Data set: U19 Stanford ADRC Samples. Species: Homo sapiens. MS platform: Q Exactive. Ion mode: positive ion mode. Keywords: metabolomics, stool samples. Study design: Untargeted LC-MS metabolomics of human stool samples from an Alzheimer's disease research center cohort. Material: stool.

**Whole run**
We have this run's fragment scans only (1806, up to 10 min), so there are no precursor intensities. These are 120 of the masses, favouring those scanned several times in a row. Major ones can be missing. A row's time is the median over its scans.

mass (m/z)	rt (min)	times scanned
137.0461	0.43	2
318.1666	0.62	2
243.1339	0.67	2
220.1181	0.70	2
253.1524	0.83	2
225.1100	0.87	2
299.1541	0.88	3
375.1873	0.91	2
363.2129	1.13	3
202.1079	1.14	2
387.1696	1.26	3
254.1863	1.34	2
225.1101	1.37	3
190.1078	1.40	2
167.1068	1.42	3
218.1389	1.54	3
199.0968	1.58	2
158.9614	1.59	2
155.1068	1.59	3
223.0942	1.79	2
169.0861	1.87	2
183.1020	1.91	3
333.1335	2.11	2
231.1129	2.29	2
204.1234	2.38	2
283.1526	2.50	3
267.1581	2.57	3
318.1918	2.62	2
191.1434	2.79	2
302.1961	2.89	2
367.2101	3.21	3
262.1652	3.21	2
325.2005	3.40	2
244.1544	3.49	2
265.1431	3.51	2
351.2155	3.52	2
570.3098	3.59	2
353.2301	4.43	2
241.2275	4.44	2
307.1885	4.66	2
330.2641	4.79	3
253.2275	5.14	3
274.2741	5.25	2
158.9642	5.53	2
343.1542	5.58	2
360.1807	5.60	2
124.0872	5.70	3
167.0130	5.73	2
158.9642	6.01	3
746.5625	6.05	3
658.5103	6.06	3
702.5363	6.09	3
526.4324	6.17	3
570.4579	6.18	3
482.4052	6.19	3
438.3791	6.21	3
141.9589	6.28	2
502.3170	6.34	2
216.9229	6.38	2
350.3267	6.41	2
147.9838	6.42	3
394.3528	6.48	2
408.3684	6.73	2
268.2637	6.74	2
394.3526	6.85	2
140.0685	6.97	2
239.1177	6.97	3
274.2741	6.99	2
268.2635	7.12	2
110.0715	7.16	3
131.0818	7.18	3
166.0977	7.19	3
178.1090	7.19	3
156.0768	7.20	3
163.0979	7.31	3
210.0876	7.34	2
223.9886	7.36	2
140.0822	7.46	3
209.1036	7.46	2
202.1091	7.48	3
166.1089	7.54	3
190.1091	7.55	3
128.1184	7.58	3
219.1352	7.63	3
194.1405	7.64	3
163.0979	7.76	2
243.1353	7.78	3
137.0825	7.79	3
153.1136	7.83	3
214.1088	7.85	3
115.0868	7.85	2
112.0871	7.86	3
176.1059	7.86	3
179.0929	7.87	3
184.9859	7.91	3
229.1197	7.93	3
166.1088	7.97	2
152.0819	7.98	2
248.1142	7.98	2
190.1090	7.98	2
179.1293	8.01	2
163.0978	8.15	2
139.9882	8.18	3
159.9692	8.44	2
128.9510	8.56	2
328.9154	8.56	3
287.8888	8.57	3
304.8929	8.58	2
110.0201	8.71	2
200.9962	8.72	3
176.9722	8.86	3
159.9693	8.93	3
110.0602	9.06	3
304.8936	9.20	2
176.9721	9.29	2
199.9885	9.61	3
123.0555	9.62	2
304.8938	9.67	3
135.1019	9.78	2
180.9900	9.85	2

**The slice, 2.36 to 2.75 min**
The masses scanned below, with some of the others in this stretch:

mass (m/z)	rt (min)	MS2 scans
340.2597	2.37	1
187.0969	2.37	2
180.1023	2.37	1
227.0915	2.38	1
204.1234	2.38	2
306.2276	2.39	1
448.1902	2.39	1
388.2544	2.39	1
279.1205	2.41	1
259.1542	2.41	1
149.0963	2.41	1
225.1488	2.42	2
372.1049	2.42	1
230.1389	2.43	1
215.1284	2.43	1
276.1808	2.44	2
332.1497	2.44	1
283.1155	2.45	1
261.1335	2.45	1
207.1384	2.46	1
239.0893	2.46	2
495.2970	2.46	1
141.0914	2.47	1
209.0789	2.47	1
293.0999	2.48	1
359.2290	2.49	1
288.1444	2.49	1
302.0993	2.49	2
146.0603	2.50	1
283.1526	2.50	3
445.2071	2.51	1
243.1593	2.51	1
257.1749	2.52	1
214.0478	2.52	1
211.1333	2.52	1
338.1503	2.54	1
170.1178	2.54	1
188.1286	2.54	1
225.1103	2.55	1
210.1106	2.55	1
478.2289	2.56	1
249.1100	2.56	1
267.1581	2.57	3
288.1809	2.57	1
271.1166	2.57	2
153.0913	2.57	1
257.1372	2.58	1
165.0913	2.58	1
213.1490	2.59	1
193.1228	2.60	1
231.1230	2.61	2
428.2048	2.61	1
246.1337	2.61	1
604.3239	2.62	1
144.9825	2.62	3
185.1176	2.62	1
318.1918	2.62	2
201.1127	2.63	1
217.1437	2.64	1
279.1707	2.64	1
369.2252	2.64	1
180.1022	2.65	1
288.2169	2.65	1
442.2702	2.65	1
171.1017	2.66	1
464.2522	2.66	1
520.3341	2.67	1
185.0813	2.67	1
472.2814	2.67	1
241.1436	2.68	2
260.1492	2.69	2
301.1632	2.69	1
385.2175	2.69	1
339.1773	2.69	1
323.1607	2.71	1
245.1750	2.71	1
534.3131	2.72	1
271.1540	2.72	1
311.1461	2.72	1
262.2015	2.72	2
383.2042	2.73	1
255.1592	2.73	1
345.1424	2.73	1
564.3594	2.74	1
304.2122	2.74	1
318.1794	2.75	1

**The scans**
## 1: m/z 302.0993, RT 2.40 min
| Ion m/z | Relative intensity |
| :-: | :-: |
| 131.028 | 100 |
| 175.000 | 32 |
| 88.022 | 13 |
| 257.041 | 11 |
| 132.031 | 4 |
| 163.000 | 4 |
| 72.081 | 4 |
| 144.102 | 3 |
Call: C12H20N3O2S2+; most likely C12H19N3O2S2 as [M+H]+. No structure assigned. Confidence 0.73.
Annotated peaks:
  88.022: C3H6NS+
  131.028: C4H7N2OS+
  175.000: C5H7N2OS2+
  257.041: C10H13N2O2S2+ (loss of C2H7N)

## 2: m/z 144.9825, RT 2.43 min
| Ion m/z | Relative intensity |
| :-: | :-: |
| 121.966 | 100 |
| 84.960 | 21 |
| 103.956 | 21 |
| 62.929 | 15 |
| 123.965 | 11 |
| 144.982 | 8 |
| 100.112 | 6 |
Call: Likely inorganic or metal-containing ion. Confidence 0.80.

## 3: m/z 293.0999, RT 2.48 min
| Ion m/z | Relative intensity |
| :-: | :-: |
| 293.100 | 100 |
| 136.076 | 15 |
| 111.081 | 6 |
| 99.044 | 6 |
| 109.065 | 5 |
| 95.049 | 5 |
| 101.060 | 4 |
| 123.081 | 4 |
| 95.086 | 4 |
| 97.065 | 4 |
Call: Low-mass fragments fit 136.076 C8H10NO+, 123.081 C8H11O+, 111.081 C7H11O+, 109.065 C7H9O+, 101.060 C5H9O2+, 99.044 C5H7O2+, 97.065 C6H9O+, 95.086 C7H11+, 95.049 C6H7O+.

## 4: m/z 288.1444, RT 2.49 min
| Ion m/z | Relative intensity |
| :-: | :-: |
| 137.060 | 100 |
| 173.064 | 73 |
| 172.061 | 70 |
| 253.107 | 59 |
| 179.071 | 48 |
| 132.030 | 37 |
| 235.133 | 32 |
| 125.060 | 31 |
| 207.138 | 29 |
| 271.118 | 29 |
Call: Best ion formula, uncertain: C13H22NO6+. Confidence 0.83.
Annotated peaks:
  125.060: C7H9O2+
  132.030: C4H6NO4+
  137.060: C8H9O2+
  172.061: C7H10NO4+
  179.071: C10H11O3+
  253.107: C13H17O5+ (loss of H2O + NH3)
  271.118: C13H19O6+ (loss of NH3)

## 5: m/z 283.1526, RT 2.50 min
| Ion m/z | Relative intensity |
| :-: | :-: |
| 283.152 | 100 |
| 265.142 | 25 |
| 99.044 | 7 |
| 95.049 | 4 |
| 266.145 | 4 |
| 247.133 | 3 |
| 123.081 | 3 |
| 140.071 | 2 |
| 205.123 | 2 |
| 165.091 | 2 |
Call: Formula candidates: C13H24NaO5+ 0.25. Precursor loses H2O to 265.142. Low-mass fragments fit 165.091 C10H13O2+, 123.081 C8H11O+, 99.044 C5H7O2+, 95.049 C6H7O+.

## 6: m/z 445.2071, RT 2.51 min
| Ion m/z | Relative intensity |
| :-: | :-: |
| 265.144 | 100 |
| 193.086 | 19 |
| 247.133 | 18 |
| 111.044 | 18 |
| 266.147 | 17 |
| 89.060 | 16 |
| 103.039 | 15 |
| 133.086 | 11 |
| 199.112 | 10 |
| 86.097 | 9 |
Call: [M+H]+ of C21H32O10; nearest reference CC(C=CC1(O)C2(C)COC1(C)CC(OC1OC(CO)C(O)C(O)C1O)C2)=CC(=O)O, or a close isomer. Class: Lipids and lipid-like molecules > Prenol lipids.
Annotated peaks:
  111.044: C6H7O2+
  193.086: C11H13O3+
  199.112: C14H15O+
  247.133: C15H19O3+
  265.144: C15H21O4+

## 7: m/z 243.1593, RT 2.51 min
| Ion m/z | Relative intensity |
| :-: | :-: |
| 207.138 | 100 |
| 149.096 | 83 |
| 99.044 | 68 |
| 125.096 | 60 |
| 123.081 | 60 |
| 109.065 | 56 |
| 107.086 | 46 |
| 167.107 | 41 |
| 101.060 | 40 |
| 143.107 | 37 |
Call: Level 4: C13H22O4 | [M+H]+.
Annotated peaks:
  99.044: C5H7O2+
  101.060: C5H9O2+
  107.086: C8H11+
  109.065: C7H9O+
  123.081: C8H11O+
  125.096: C8H13O+
  143.107: C8H15O2+
  149.096: C10H13O+
  167.107: C10H15O2+ (loss of C3H8O2)
  207.138: C13H19O2+ (loss of 2 H2O)

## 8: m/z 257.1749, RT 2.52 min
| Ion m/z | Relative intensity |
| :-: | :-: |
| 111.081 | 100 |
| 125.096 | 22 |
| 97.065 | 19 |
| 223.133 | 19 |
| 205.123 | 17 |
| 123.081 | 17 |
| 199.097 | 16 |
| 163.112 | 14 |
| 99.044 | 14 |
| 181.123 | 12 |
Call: Ion formula C14H25O4+; adduct and structure open. Confidence 0.98.
Annotated peaks:
  97.065: C6H9O+
  99.044: C5H7O2+
  111.081: C7H11O+
  123.081: C8H11O+
  125.096: C8H13O+
  163.112: C11H15O+
  181.123: C11H17O2+ (loss of C3H8O2)
  199.097: C10H15O4+ (loss of C4H10)
  205.123: C13H17O2+
  223.133: C13H19O3+

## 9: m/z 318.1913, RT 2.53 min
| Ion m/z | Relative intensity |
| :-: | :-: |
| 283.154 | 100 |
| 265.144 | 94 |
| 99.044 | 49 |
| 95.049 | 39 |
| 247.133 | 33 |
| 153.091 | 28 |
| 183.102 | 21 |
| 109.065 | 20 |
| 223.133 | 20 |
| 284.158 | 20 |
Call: C15H28NO6+; most likely C15H24O6 as [M+NH4]+. No structure assigned. Confidence 0.96.
Annotated peaks:
  95.049: C6H7O+
  99.044: C5H7O2+
  109.065: C7H9O+
  153.091: C9H13O2+
  183.102: C10H15O3+
  223.133: C13H19O3+
  247.133: C15H19O3+
  265.144: C15H21O4+ (loss of 2 H2O + NH3)
  283.154: C15H23O5+ (loss of H2O + NH3)

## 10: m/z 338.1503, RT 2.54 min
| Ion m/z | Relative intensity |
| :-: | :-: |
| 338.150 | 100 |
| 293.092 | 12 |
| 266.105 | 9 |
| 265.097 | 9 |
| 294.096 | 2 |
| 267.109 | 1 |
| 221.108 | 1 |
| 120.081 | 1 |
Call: Likely Zolpidem carboxylic acid, Cc1ccc2nc(-c3ccc(C(=O)O)cc3)c(CC(=O)N(C)C)n2c1 (C19H19N3O3, [M+H]+). Confidence 0.86. Likely class: Azoles.
Annotated peaks:
  120.081: C8H10N+
  221.108: C15H13N2+
  265.097: C16H13N2O2+ (loss of C3H7NO)
  266.105: C16H14N2O2+•
  293.092: C17H13N2O3+ (loss of C2H7N)
  338.150: C19H20N3O3+ (precursor)
Structure candidates for C19H19N3O3 [M+H]+, most likely first:
  Zolpidem carboxylic acid, Cc1ccc2nc(-c3ccc(C(=O)O)cc3)c(CC(=O)N(C)C)n2c1, p=0.86
  Cc1ccc(-c2nc3ccc(C(=O)O)cn3c2CC(=O)N(C)C)cc1, p=0.09
  not listed, p=0.05

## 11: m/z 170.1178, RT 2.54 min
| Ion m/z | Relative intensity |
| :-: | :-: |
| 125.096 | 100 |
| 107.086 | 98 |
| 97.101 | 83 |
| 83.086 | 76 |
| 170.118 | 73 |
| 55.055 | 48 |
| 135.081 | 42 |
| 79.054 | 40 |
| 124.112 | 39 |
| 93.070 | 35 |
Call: Ion formula C9H16NO2+; adduct and structure open. Confidence 1.00.
Annotated peaks:
  55.055: C4H7+
  79.054: C6H7+ (loss of C3H9NO2)
  83.086: C6H11+ (loss of C3H5NO2)
  93.070: C7H9+ (loss of C2H7NO2)
  97.101: C7H13+ (loss of C2H3NO2)
  107.086: C8H11+ (loss of CH5NO2)
  124.112: C8H14N+ (loss of CH2O2)
  125.096: C8H13O+ (loss of CH3NO)
  135.081: C9H11O+ (loss of H2O + NH3)
  170.118: C9H16NO2+ (precursor)

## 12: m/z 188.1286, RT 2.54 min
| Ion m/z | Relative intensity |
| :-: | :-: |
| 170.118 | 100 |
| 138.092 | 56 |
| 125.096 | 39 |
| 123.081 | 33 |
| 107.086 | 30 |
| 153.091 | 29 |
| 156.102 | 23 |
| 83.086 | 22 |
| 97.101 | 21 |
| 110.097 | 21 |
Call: Ion formula C9H18NO3+; adduct and structure open. Confidence 0.96.
Annotated peaks:
  83.086: C6H11+
  97.101: C7H13+ (loss of C2H5NO3)
  107.086: C8H11+
  110.097: C7H12N+ (loss of C2H6O3)
  123.081: C8H11O+
  125.096: C8H13O+ (loss of CH5NO2)
  138.092: C8H12NO+
  153.091: C9H13O2+ (loss of H2O + NH3)
  156.102: C8H14NO2+ (loss of CH4O)
  170.118: C9H16NO2+ (loss of H2O)

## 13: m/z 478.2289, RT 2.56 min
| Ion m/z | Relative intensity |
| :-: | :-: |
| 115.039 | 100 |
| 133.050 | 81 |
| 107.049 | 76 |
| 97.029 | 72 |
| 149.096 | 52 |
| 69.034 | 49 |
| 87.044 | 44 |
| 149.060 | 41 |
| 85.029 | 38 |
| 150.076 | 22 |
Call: Ion formula C21H36NO11+; adduct and structure open. Confidence 1.00. Likely class: Fatty Acyls.
Annotated peaks:
  69.034: C4H5O+
  85.029: C4H5O2+
  87.044: C4H7O2+
  97.029: C5H5O2+
  107.049: C7H7O+
  115.039: C5H7O3+
  133.050: C5H9O4+
  149.060: C9H9O2+
  149.096: C10H13O+
  150.076: C5H12NO4+

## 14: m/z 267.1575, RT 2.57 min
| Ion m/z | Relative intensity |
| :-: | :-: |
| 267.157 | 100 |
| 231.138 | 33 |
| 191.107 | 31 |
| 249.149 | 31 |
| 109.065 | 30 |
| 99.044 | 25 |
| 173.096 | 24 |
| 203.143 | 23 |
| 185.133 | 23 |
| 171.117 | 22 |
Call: Best ion formula, uncertain: C13H24NaO4+. A better scan would help confirm this. Confidence 0.73.
Annotated peaks:
  99.044: C5H7O2+
  109.065: C7H9O+
  171.117: C13H15+
  267.157: C13H24NaO4+ (precursor)

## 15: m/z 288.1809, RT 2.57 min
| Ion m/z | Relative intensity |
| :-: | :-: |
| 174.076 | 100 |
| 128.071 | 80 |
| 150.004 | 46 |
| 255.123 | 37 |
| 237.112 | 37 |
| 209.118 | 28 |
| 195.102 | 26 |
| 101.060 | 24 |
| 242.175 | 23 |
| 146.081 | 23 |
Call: Ion formula C14H26NO5+; adduct and structure open. Confidence 0.99. Likely class: Carboxylic acids and derivatives.
Annotated peaks:
  101.060: C5H9O2+
  128.071: C6H10NO2+
  146.081: C6H12NO3+
  174.076: C7H12NO4+
  195.102: C11H15O3+
  209.118: C12H17O3+
  242.175: C13H24NO3+ (loss of CH2O2)

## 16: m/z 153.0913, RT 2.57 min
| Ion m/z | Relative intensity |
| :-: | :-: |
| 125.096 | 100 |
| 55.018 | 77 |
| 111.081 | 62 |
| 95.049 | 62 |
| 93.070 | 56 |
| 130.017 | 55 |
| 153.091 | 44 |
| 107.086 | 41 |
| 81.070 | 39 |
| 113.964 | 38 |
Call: Ion formula C9H13O2+; adduct and structure open. Confidence 1.00.
Annotated peaks:
  55.018: C3H3O+ (loss of C6H10O)
  81.070: C6H9+ (loss of C3H4O2)
  93.070: C7H9+ (loss of C2H4O2)
  95.049: C6H7O+ (loss of C3H6O)
  107.086: C8H11+ (loss of CH2O2)
  111.081: C7H11O+ (loss of C2H2O)
  125.096: C8H13O+ (loss of CO)
  153.091: C9H13O2+ (precursor)

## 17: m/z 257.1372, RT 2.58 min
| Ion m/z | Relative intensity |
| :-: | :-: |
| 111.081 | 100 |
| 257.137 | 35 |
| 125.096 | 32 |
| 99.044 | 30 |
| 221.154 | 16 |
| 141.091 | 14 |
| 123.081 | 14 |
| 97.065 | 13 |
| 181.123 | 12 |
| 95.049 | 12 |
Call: Low-mass fragments fit 141.091 C8H13O2+, 125.096 C8H13O+, 123.081 C8H11O+, 111.081 C7H11O+, 99.044 C5H7O2+, 97.065 C6H9O+, 95.049 C6H7O+.

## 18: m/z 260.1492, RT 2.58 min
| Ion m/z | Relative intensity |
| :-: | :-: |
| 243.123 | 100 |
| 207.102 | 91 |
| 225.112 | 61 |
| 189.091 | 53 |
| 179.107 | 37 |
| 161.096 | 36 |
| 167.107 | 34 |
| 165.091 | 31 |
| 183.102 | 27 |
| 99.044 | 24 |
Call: C12H22NO5+; most likely C12H18O5 as [M+NH4]+. No structure assigned. Confidence 0.96.
Annotated peaks:
  99.044: C5H7O2+
  161.096: C11H13O+
  165.091: C10H13O2+
  167.107: C10H15O2+ (loss of C2H7NO3)
  179.107: C11H15O2+
  183.102: C10H15O3+ (loss of C2H7NO2)
  189.091: C12H13O2+
  207.102: C12H15O3+ (loss of 2 H2O + NH3)
  225.112: C12H17O4+ (loss of H2O + NH3)
  243.123: C12H19O5+ (loss of NH3)

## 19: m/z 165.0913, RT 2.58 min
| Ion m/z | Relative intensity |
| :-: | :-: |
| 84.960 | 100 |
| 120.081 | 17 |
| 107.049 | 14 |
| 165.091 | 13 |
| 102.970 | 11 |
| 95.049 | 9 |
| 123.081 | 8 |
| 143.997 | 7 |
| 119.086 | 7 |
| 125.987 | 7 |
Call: Low-mass fragments fit 123.081 C8H11O+, 120.081 C8H10N+, 119.086 C9H11+, 107.049 C7H7O+, 95.049 C6H7O+.

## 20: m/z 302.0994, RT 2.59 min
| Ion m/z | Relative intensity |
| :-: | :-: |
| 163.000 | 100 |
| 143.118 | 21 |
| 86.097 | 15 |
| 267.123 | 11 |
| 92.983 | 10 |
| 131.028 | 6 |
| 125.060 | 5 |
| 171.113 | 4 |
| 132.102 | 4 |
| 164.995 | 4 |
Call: Best ion formula, uncertain: C12H20N3O2S2+. A better scan would help confirm this. Confidence 0.72.
Annotated peaks:
  86.097: C5H12N+
  92.983: C2H5S2+
  125.060: C7H9O2+
  131.028: C4H7N2OS+
  143.118: C7H15N2O+
  163.000: C4H7N2OS2+
  171.113: C8H15N2O2+

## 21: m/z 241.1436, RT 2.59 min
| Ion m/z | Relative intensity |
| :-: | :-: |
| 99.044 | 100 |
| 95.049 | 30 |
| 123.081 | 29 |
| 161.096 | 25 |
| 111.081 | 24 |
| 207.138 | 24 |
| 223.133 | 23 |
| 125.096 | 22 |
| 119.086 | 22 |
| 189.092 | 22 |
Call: Ion formula C13H21O4+; adduct and structure open. Confidence 0.98.
Annotated peaks:
  95.049: C6H7O+
  99.044: C5H7O2+
  111.081: C7H11O+
  119.086: C9H11+
  123.081: C8H11O+
  125.096: C8H13O+
  161.096: C11H13O+
  189.092: C12H13O2+
  223.133: C13H19O3+ (loss of H2O)

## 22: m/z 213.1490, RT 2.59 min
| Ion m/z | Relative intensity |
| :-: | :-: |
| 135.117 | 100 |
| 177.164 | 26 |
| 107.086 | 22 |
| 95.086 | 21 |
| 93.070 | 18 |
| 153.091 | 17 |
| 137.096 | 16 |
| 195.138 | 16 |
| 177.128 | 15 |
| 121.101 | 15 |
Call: Ion formula C12H21O3+; adduct and structure open. Confidence 0.99.
Annotated peaks:
  93.070: C7H9+
  95.086: C7H11+
  107.086: C8H11+
  121.101: C9H13+ (loss of C3H8O3)
  135.117: C10H15+ (loss of C2H6O3)
  137.096: C9H13O+ (loss of C3H8O2)
  153.091: C9H13O2+ (loss of C3H8O)
  177.128: C12H17O+ (loss of 2 H2O)
  195.138: C12H19O2+ (loss of H2O)

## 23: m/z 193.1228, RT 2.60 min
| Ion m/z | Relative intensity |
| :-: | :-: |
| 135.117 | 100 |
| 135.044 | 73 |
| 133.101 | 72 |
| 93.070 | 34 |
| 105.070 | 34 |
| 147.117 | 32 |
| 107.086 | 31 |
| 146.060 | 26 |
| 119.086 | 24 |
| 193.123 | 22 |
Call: Ion formula C12H17O2+; adduct and structure open. Confidence 0.99.
Annotated peaks:
  93.070: C7H9+
  105.070: C8H9+ (loss of C4H8O2)
  107.086: C8H11+ (loss of C4H6O2)
  119.086: C9H11+ (loss of C3H6O2)
  133.101: C10H13+ (loss of C2H4O2)
  135.044: C8H7O2+ (loss of C4H10)
  135.117: C10H15+ (loss of C2H2O2)
  147.117: C11H15+ (loss of CH2O2)
  193.123: C12H17O2+ (precursor)

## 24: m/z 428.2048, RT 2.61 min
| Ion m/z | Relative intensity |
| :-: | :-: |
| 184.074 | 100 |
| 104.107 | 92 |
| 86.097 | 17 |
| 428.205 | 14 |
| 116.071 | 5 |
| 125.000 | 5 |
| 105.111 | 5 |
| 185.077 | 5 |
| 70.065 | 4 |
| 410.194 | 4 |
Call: Likely the lipid LPC 9:1;O2 (C17H34NO9P, [M+H]+). Confidence 0.78.
Annotated peaks:
  70.065: C4H8N+
  86.097: C5H12N+
  104.107: C5H14NO+
  116.071: C5H10NO2+
  125.000: C2H6O4P+
  184.074: C5H15NO4P+
  428.205: C17H35NO9P+ (precursor)

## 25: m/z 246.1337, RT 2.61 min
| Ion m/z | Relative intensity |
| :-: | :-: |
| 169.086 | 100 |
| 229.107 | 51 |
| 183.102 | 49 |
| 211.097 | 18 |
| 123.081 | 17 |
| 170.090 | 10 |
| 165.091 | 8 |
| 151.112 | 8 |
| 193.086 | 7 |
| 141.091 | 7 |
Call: Ion formula C11H20NO5+; adduct and structure open. Confidence 1.00.
Annotated peaks:
  123.081: C8H11O+
  141.091: C8H13O2+
  151.112: C10H15O+ (loss of CH5NO4)
  165.091: C10H13O2+
  169.086: C9H13O3+ (loss of C2H7NO2)
  183.102: C10H15O3+ (loss of CH5NO2)
  193.086: C11H13O3+ (loss of 2 H2O + NH3)
  211.097: C11H15O4+ (loss of H2O + NH3)
  229.107: C11H17O5+ (loss of NH3)

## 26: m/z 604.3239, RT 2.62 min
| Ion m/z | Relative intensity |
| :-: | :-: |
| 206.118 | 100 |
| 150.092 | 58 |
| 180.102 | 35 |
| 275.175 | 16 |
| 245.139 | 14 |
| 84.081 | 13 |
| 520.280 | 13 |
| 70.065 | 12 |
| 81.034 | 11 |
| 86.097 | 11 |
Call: Best ion formula, uncertain: C31H46N3O9+. Confidence 0.59.
Annotated peaks:
  70.065: C4H8N+
  81.034: C5H5O+
  84.081: C5H10N+
  86.097: C5H12N+
  150.092: C9H12NO+
  180.102: C10H14NO2+
  206.118: C12H16NO2+
  245.139: C12H21O5+
  275.175: C16H23N2O2+
  520.280: C30H38N3O5+
Structure candidates for C31H45N3O9 [M+H]+, most likely first:
  O=C(CCc1ccc(O)cc1)NCCCN(CCCCNCC(=O)C(O)C(O)C(O)CO)C(=O)CCc1ccc(O)cc1 (in silico), p=0.14
  not listed, p=0.86

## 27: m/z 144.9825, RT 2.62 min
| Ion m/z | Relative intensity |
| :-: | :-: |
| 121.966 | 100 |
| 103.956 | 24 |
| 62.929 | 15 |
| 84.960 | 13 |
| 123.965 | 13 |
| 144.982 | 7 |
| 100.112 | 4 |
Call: Likely inorganic or metal-containing ion. Confidence 0.80.

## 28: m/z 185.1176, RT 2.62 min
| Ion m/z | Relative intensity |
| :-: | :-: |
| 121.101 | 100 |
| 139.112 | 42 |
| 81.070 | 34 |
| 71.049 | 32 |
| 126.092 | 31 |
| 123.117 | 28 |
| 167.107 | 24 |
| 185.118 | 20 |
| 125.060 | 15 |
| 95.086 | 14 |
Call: C10H17O3+; most likely C10H16O3 as [M+H]+. No structure assigned. Confidence 0.94.
Annotated peaks:
  71.049: C4H7O+
  81.070: C6H9+
  95.086: C7H11+ (loss of C3H6O3)
  121.101: C9H13+ (loss of CH2O2 + H2O)
  123.117: C9H15+ (loss of CH2O3)
  125.060: C7H9O2+ (loss of C3H8O)
  139.112: C9H15O+ (loss of CH2O2)
  167.107: C10H15O2+ (loss of H2O)
  185.118: C10H17O3+ (precursor)

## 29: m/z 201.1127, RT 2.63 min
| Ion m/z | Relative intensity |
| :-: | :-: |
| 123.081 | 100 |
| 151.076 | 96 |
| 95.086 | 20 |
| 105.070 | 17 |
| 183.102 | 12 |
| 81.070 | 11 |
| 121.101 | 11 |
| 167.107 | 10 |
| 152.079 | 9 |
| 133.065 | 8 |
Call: C10H17O4+; most likely C10H16O4 as [M+H]+. No structure assigned. Confidence 0.89.
Annotated peaks:
  81.070: C6H9+
  95.086: C7H11+
  105.070: C8H9+
  121.101: C9H13+ (loss of CH4O4)
  123.081: C8H11O+ (loss of C2H6O3)
  133.065: C9H9O+
  151.076: C9H11O2+
  183.102: C10H15O3+ (loss of H2O)
Structure candidates for C10H16O4 [M+H]+, most likely first:
  COC(=O)C1C(CC=O)CC(O)C1C, p=0.13
  COC(=O)C1CC2CCC1C(O)C2O, p=0.05
  2-(4-methoxycarbonylcyclohexyl)acetic acid, COC(=O)C1CCC(CC(=O)O)CC1, p=0.04
  methyl 5-(5-oxooxolan-2-yl)pentanoate, COC(=O)CCCCC1CCC(=O)O1, p=0.03
  not listed, p=0.75

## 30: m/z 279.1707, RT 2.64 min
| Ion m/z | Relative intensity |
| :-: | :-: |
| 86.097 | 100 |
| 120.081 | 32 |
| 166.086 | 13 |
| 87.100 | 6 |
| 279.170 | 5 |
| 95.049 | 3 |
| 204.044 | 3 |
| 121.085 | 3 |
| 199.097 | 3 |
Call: [M+H]+ of C15H22N2O3; a weak lead is H-Leu-Phe-OH, CC(C)CC(N)C(=O)NC(Cc1ccccc1)C(=O)O or something close to it. Confidence 0.51. Likely class: Carboxylic acids and derivatives.
Annotated peaks:
  86.097: C5H12N+
  120.081: C8H10N+
  166.086: C9H12NO2+
  279.170: C15H23N2O3+ (precursor)

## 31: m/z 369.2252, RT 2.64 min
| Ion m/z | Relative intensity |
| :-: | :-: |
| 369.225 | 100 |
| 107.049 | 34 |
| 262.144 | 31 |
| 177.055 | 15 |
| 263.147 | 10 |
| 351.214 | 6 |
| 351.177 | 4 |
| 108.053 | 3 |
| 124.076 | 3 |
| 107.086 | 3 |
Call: Precursor loses H2O to 351.214. Low-mass fragments fit 124.076 C7H10NO+, 107.086 C8H11+, 107.049 C7H7O+.

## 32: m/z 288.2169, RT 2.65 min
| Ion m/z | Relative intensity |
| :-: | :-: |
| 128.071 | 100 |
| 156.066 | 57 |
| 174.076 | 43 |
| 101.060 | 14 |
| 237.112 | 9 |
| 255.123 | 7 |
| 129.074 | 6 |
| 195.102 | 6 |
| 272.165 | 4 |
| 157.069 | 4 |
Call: Best ion formula, uncertain: C15H30NO4+. A better scan would help confirm this. Confidence 0.83.
Annotated peaks:
  101.060: C5H9O2+
  156.066: C7H10NO3+
  174.076: C7H12NO4+

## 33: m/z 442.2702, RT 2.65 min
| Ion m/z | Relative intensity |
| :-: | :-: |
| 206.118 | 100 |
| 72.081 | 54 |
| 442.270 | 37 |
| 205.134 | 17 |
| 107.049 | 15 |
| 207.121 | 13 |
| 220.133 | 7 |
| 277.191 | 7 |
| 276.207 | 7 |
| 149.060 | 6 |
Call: C25H36N3O4+; most likely C25H35N3O4 as [M+H]+. No structure assigned. Confidence 0.96. Likely class: Phenols.
Annotated peaks:
  72.081: C4H10N+
  107.049: C7H7O+
  149.060: C9H9O2+
  205.134: C12H17N2O+
  206.118: C12H16NO2+
  220.133: C13H18NO2+
  276.207: C16H26N3O+
  277.191: C16H25N2O2+
  442.270: C25H36N3O4+ (precursor)
Structure candidates for C25H35N3O4 [M+H]+, most likely first:
  NCCCCN(CCCNC(=O)CCc1ccc(O)cc1)C(=O)CCc1ccc(O)cc1 (in silico), p=0.17
  O=C(CCc1ccc(O)cc1)NCCCCNCCCNC(=O)CCc1ccc(O)cc1 (in silico), p=0.03
  not listed, p=0.80

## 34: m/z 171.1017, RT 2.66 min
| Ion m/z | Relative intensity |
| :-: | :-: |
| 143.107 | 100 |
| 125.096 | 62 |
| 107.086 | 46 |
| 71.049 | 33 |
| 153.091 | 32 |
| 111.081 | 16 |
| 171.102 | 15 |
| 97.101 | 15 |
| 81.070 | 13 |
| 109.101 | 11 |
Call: Ion formula C9H15O3+; adduct and structure open. Confidence 1.00.
Annotated peaks:
  71.049: C4H7O+
  81.070: C6H9+ (loss of C3H6O3)
  97.101: C7H13+ (loss of C2H2O3)
  107.086: C8H11+ (loss of CH2O2 + H2O)
  109.101: C8H13+ (loss of CH2O3)
  111.081: C7H11O+ (loss of C2H4O2)
  125.096: C8H13O+ (loss of CH2O2)
  143.107: C8H15O2+ (loss of CO)
  153.091: C9H13O2+ (loss of H2O)
  171.102: C9H15O3+ (precursor)

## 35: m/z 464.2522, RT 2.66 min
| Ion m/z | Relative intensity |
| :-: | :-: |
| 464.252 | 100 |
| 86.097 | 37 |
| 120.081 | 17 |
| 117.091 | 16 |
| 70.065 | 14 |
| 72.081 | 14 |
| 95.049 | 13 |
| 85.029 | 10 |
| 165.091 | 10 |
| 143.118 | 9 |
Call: Elutes with scan 33, and together they fit one molecule, C25H35N3O4, as [M+H]+ there and [M+Na]+ here. That would make the ion C25H35N3NaO4+.
Annotated peaks:
  70.065: C4H8N+
  72.081: C4H10N+
  85.029: C4H5O2+
  86.097: C5H12N+
  95.049: C6H7O+
  117.091: C6H13O2+
  120.081: C8H10N+
  143.118: C7H15N2O+
  165.091: C10H13O2+
  464.252: C25H35N3NaO4+ (precursor)

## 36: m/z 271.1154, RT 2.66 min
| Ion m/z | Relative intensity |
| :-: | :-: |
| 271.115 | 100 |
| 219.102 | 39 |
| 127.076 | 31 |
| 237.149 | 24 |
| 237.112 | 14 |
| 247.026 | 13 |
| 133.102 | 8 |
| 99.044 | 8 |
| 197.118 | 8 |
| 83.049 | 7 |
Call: Ion formula C11H20NaO6+; adduct and structure open. Another ion of the same compound would help confirm this.

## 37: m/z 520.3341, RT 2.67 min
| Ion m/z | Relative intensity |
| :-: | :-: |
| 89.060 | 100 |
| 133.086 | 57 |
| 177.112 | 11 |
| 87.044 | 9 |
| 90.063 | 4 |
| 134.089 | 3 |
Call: [M+NH4]+ of undecaethylene glycol (C22H46O12); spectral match. C(COCCOCCOCCOCCOCCOCCOCCO)OCCOCCOCCO. Belongs to Organic oxygen compounds / Organooxygen compounds.
Annotated peaks:
  87.044: C4H7O2+
  89.060: C4H9O2+
  133.086: C6H13O3+
  177.112: C8H17O4+

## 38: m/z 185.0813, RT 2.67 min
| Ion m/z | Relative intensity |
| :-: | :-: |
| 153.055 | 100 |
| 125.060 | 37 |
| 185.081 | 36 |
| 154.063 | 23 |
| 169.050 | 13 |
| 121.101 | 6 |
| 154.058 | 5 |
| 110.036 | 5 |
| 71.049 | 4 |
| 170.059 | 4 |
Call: C9H13O4+; most likely C9H12O4 as [M+H]+. No structure assigned. Confidence 0.95.
Annotated peaks:
  125.060: C7H9O2+ (loss of C2H4O2)
  153.055: C8H9O3+ (loss of CH4O)
  154.063: C8H10O3+•
  169.050: C8H9O4+ (loss of CH4)
  185.081: C9H13O4+ (precursor)
Structure candidates for C9H12O4 [M+H]+, most likely first:
  3,4,5-Trimethoxyphenol, COc1cc(O)cc(OC)c1OC, p=0.14
  2,4,5-trimethoxyphenol, COc1cc(OC)c(OC)cc1O, p=0.14
  2,4,6-Trimethoxyphenol, COc1cc(OC)c(O)c(OC)c1, p=0.03
  not listed, p=0.69

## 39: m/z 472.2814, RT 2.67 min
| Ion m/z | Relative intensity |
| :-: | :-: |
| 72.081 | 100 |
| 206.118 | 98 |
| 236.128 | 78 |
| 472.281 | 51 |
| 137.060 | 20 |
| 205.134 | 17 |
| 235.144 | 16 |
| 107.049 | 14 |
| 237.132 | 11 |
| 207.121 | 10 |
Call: C26H38N3O5+; most likely C26H37N3O5 as [M+H]+. No structure assigned. Confidence 0.94. Likely class: Phenols.
Annotated peaks:
  72.081: C4H10N+
  107.049: C7H7O+
  137.060: C8H9O2+
  205.134: C12H17N2O+
  206.118: C12H16NO2+
  235.144: C13H19N2O2+
  236.128: C13H18NO3+
  472.281: C26H38N3O5+ (precursor)
Structure candidates for C26H37N3O5 [M+H]+, most likely first:
  COc1cc(CCC(=O)NCCCN(CCCCN)C(=O)CCc2ccc(O)cc2)ccc1O (in silico), p=0.12
  COc1cc(CCC(=O)N(CCCCN)CCCNC(=O)CCc2ccc(O)cc2)ccc1O (in silico), p=0.05
  not listed, p=0.83

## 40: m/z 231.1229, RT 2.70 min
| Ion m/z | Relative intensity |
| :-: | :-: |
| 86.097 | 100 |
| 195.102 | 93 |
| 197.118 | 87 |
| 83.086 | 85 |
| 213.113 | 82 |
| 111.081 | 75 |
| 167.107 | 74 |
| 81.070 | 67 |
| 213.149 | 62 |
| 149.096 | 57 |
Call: Precursor loses H2O to 213.113, 2 H2O to 195.102, CH2O2 + H2O to 167.107. Low-mass fragments fit 111.081 C7H11O+, 86.097 C5H12N+, 83.086 C6H11+, 81.070 C6H9+.

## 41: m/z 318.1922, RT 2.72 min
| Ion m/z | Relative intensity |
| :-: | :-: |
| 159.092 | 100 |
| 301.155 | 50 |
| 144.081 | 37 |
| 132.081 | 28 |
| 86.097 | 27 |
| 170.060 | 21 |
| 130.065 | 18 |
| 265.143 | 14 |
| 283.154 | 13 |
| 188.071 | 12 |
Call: Best ion formula, uncertain: C15H28NO6+. A better scan would help confirm this.

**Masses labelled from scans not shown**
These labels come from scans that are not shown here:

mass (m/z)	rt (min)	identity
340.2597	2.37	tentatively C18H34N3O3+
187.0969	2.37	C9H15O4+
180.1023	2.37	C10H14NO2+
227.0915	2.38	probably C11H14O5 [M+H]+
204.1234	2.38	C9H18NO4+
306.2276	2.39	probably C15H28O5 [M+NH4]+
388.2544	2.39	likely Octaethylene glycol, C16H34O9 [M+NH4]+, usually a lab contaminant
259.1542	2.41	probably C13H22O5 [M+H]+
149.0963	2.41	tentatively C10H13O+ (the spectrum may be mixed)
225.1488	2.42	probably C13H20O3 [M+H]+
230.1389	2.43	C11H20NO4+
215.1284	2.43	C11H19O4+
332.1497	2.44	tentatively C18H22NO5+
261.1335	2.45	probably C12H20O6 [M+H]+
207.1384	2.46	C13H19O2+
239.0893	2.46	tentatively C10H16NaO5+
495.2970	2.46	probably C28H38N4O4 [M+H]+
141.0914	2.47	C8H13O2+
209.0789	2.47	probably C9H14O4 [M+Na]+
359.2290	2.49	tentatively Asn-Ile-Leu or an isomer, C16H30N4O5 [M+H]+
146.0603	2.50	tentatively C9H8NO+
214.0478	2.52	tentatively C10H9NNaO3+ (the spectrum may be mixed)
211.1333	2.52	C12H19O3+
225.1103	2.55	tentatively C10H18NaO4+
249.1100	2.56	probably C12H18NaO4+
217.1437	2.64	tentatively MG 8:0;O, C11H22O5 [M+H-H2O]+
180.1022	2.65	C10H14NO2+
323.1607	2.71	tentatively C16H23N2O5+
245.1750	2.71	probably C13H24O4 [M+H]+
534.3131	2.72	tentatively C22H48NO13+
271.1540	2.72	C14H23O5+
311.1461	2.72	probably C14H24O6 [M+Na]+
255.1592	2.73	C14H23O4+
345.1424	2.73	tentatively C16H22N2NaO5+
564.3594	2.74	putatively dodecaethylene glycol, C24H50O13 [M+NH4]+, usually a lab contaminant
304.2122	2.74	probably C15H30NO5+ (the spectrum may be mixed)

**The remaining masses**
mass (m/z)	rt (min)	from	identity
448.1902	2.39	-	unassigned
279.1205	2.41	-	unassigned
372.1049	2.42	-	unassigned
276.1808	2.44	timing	probably [M+NH4]+ of the molecule that gives 259.1542 (C13H22O5)
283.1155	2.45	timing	probably [M+Na]+ of the molecule that gives 261.1335 (C12H20O6)
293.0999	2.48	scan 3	unassigned
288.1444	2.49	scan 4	tentatively C13H22NO6+
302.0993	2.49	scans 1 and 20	probably C12H19N3O2S2 [M+H]+
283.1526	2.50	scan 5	unassigned
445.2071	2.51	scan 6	tentatively CC(C=CC1(O)C2(C)COC1(C)CC(OC1OC(CO)C(O)C(O)C1O)C2)=CC(=O)O or an isomer, C21H32O10 [M+H]+
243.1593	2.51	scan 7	probably C13H22O4 [M+H]+
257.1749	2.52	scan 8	C14H25O4+
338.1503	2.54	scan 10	likely Zolpidem carboxylic acid, C19H19N3O3 [M+H]+
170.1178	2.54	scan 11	C9H16NO2+
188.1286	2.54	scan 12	C9H18NO3+
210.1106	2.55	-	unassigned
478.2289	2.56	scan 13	C21H36NO11+
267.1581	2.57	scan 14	tentatively C13H24NaO4+
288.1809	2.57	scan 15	C14H26NO5+
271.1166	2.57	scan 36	probably C11H20NaO6+
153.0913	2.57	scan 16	C9H13O2+
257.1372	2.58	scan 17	unassigned
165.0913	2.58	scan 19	unassigned
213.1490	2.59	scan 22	C12H21O3+
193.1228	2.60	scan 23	C12H17O2+
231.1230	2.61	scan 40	unassigned
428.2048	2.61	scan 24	likely LPC 9:1;O2, C17H34NO9P [M+H]+
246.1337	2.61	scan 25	C11H20NO5+
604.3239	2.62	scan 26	tentatively C31H46N3O9+
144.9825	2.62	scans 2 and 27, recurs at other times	probably an inorganic or metal-containing ion (perhaps background, or a peak's tail)
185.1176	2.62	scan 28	probably C10H16O3 [M+H]+
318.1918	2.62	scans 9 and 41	probably C15H24O6 [M+NH4]+
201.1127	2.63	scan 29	probably C10H16O4 [M+H]+
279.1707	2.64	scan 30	tentatively H-Leu-Phe-OH or an isomer, C15H22N2O3 [M+H]+
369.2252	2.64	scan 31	unassigned
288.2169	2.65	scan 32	tentatively C15H30NO4+
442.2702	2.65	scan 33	probably C25H35N3O4 [M+H]+
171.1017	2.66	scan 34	C9H15O3+
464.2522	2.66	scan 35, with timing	probably [M+Na]+ of the molecule that gives 442.2702 (C25H35N3O4)
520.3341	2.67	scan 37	putatively undecaethylene glycol, C22H46O12 [M+NH4]+, usually a lab contaminant
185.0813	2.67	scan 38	probably C9H12O4 [M+H]+
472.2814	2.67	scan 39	probably C26H37N3O5 [M+H]+
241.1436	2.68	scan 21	C13H21O4+
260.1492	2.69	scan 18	probably C12H18O5 [M+NH4]+
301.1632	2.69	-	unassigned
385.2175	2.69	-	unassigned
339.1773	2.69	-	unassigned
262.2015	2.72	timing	probably [M+NH4]+ of the molecule that gives 245.1750 (C13H24O4)
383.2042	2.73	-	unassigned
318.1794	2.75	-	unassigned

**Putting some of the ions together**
- At 2.41 min, 2 masses probably come from one molecule, C13H22O5: 259.1542 [M+H]+ and 276.1808 [M+NH4]+.
- At 2.45 min, 2 masses probably come from one molecule, C12H20O6: 261.1335 [M+H]+ and 283.1155 [M+Na]+.
- At 2.65 min, 2 masses probably come from one molecule, C25H35N3O4: 442.2702 [M+H]+ and 464.2522 [M+Na]+.
- At 2.71 min, 2 masses probably come from one molecule, C13H24O4: 245.1750 [M+H]+ and 262.2015 [M+NH4]+.